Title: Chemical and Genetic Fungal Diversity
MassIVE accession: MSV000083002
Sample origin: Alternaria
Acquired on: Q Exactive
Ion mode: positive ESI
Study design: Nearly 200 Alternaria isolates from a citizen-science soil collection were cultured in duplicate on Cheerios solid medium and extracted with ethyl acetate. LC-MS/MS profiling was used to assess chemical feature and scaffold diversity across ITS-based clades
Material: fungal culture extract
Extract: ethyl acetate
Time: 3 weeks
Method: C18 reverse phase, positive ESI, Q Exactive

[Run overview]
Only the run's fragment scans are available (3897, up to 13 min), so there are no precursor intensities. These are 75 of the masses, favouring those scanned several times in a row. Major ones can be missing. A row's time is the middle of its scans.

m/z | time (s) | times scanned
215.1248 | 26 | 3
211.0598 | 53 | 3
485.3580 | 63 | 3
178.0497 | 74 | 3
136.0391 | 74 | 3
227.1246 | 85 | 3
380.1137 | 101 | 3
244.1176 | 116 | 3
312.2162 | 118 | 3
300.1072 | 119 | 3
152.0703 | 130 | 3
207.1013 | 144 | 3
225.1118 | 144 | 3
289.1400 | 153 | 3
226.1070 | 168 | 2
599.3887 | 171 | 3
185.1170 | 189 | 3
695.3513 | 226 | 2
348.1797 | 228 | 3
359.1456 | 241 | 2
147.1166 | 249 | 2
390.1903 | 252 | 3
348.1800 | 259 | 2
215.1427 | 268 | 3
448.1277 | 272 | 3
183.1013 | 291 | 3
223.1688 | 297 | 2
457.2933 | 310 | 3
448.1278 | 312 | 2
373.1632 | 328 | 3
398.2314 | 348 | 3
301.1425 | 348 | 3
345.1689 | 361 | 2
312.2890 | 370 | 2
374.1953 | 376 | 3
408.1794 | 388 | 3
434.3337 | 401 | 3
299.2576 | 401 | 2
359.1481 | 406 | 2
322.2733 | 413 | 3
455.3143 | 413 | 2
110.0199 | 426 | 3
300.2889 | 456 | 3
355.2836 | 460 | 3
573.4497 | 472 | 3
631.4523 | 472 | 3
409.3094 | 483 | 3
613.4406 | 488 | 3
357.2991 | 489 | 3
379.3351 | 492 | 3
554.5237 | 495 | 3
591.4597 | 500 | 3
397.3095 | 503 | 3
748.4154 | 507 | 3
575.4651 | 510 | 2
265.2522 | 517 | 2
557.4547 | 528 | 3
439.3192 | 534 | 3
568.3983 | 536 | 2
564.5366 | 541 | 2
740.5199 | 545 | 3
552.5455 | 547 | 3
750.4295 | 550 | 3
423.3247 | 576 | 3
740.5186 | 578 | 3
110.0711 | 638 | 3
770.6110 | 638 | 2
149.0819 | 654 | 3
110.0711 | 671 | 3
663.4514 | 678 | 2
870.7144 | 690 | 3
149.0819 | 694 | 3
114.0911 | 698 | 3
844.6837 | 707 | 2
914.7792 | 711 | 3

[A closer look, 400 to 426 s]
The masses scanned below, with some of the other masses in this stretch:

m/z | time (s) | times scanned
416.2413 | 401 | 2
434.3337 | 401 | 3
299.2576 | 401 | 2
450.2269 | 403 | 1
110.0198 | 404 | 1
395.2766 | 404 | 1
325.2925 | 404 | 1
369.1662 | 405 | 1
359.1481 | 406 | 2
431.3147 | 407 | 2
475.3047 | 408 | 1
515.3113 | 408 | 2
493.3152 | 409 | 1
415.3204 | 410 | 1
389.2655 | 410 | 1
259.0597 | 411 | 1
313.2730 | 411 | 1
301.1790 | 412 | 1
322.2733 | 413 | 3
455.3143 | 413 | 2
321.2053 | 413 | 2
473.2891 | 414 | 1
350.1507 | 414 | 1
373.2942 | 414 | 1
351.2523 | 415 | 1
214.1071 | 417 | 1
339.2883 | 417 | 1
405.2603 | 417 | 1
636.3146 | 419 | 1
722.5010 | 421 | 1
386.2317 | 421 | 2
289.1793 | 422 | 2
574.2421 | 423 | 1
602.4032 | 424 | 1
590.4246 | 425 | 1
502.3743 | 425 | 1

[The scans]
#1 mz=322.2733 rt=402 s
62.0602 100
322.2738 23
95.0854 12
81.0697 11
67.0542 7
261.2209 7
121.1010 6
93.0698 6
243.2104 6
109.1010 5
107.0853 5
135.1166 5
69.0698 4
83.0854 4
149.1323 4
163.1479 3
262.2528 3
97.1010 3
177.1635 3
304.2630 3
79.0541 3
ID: A weak lead: NAE 18:3, C20H35NO2, [M+H]+.

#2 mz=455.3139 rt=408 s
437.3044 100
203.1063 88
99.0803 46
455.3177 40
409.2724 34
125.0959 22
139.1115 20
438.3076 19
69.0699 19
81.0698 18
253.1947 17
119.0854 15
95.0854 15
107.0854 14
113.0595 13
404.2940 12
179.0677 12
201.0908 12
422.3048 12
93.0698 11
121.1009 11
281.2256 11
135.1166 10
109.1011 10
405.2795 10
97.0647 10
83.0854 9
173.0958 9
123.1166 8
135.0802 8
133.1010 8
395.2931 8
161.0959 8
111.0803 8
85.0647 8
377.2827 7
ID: Best ion formula, uncertain: C29H43O4+. This scan alone may not settle the call.

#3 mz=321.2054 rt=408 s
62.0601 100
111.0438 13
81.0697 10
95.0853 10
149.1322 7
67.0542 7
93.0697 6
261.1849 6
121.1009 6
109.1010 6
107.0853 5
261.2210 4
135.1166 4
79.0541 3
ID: Ion formula C19H29O4+; adduct and structure open. Much of the strong signal is not assigned to this ion.

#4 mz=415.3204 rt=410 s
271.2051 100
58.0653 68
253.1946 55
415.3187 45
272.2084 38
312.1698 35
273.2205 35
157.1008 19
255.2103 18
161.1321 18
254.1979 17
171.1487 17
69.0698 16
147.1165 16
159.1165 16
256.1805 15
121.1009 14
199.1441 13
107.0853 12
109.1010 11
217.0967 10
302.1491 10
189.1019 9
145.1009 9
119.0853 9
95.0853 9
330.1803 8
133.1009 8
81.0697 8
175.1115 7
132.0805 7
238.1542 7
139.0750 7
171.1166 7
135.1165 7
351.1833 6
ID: Tentatively diosgenin, CC1CCC2(OC1)OC1CC3C4CC=C5CC(O)CCC5(C)C4CCC3(C)C1C2C or a related isomer (C27H42O3, [M+H]+).
Candidates for C27H42O3 [M+H]+, with the chance of each:
diosgenin, CC1CCC2(OC1)OC1CC3C4CC=C5CC(O)CCC5(C)C4CCC3(C)C1C2C, p=48%
CC1CCC2(OC1)OC1CC3C4CC(O)C5CC=CCC5(C)C4CCC3(C)C1C2C, p=5%
Pseudodiosgenin, CC1=C(CCC(C)CO)OC2CC3C4CC=C5CC(O)CCC5(C)C4CCC3(C)C12, p=4%
not listed, p=43%

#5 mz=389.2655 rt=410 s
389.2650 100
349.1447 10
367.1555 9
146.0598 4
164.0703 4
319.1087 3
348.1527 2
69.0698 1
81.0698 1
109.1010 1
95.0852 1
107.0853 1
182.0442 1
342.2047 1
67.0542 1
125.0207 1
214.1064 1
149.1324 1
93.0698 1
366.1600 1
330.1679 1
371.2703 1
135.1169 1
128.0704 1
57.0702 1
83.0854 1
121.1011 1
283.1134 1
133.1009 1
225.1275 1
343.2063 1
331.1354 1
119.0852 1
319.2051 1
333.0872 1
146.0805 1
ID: Ion formula C22H38NaO4+; adduct and structure open. Another ion of the same compound would help confirm this.

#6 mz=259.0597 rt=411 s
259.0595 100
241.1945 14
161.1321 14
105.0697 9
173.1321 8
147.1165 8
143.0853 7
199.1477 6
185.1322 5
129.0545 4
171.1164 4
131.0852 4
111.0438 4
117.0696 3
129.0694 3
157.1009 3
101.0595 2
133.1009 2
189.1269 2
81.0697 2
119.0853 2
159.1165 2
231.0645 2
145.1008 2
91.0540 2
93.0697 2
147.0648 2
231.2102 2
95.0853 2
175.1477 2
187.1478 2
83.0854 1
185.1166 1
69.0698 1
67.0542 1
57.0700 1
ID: Best ion formula, uncertain: C14H11O5+. This scan alone may not settle the call.

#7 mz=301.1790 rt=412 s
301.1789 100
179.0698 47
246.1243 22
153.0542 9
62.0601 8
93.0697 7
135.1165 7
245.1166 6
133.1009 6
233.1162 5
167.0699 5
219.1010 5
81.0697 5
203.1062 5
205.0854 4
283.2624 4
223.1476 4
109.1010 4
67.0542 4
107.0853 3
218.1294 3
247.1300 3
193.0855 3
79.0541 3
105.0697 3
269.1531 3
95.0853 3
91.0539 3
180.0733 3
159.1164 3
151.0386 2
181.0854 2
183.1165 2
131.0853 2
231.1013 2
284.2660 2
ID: Ion formula C19H25O3+; adduct and structure open.

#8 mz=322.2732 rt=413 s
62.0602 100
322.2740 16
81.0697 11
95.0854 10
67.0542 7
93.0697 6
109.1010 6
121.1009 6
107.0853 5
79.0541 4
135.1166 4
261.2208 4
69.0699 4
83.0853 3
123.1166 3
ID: A weak lead: NAE 18:3, C20H35NO2, [M+H]+.

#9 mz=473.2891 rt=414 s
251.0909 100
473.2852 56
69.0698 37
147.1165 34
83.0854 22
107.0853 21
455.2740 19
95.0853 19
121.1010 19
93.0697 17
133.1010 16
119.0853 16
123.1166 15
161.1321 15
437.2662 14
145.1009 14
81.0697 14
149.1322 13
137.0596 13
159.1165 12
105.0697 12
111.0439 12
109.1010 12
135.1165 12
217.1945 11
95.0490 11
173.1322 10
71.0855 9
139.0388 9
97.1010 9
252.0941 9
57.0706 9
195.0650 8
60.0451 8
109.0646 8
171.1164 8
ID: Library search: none. Candidate ion formulas, none certain: C28H41O6+ 0.75. Low-mass fragments fit 107.0853 C8H11+, 95.0853 C7H11+, 93.0697 C7H9+, 83.0854 C6H11+, 69.0698 C5H9+.

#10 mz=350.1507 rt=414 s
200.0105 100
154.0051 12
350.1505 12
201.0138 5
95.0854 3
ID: Best ion formula, uncertain: C19H25ClNO3+.

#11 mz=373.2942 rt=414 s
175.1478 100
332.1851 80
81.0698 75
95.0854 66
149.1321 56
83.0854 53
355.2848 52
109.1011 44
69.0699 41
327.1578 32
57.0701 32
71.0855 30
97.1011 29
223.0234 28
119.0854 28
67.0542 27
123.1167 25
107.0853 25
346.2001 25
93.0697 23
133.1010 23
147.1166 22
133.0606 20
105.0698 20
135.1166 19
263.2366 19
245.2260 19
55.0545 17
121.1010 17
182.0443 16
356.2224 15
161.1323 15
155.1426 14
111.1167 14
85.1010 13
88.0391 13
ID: A weak lead: MG 18:1;O, C21H40O5, [M+H]+.

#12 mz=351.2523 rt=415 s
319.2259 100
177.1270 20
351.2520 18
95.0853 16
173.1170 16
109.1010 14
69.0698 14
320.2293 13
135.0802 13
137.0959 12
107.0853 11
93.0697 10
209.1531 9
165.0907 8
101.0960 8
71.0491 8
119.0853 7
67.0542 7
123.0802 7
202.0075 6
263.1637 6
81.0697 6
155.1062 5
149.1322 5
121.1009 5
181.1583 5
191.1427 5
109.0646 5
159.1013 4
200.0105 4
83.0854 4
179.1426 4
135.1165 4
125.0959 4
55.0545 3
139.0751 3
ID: C21H35O4+; most likely C21H34O4 as [M+H]+. No structure assigned.

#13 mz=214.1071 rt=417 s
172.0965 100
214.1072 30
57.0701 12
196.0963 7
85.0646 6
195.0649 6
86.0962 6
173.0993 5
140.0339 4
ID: C10H16NO4+; most likely C10H15NO4 as [M+H]+. No structure assigned.

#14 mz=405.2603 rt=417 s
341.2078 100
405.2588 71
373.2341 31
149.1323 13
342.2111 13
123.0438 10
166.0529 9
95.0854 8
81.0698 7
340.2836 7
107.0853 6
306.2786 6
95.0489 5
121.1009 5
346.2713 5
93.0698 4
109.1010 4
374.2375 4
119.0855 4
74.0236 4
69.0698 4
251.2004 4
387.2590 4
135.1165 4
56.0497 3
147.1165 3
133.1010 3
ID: C22H38NaO5+; most likely C22H38O5 as [M+Na]+. No structure assigned.
Candidates for C22H38O5 [M+Na]+, with the chance of each:
CCCCCC(C=CC1C(OC)CC(=O)C1CCCCCCC(=O)O)OC, p=12%
not listed, p=88%

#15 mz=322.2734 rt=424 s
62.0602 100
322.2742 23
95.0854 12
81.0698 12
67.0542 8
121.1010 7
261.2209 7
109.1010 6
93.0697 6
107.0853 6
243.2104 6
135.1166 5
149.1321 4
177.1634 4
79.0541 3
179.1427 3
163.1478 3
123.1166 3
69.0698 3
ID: A weak lead: NAE 18:3, C20H35NO2, [M+H]+.

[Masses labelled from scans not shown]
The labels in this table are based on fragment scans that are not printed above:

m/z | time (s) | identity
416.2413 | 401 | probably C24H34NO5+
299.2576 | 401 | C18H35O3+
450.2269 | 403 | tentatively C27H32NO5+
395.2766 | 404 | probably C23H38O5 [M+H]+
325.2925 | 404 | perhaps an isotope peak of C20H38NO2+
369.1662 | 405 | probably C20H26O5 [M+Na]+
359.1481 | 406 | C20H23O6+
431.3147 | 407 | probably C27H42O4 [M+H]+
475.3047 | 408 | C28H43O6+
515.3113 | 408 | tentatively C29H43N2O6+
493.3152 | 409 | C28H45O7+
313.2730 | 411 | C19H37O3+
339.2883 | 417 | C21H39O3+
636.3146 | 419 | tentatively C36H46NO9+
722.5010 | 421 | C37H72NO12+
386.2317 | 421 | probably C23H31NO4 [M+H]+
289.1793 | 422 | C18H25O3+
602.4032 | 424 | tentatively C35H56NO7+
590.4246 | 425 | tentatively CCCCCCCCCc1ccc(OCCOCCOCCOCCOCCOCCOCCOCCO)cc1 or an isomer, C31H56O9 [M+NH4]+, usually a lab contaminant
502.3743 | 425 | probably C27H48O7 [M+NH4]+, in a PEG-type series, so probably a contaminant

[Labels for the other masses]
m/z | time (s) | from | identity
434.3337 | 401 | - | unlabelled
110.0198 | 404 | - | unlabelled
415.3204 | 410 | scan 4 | tentatively diosgenin or an isomer, C27H42O3 [M+H]+
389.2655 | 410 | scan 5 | probably C22H38NaO4+
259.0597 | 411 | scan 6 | tentatively C14H11O5+
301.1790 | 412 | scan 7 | C19H25O3+
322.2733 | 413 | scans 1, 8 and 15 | tentatively NAE 18:3, C20H35NO2 [M+H]+
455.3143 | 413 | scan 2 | tentatively C29H43O4+
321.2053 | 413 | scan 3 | probably C19H29O4+ (the spectrum may be mixed)
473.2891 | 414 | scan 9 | unlabelled
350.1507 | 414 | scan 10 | tentatively C19H25ClNO3+
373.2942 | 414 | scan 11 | tentatively MG 18:1;O, C21H40O5 [M+H]+
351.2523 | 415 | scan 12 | probably C21H34O4 [M+H]+
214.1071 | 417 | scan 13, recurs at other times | probably C10H15NO4 [M+H]+ (perhaps background, or a peak's tail)
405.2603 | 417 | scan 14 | probably C22H38O5 [M+Na]+
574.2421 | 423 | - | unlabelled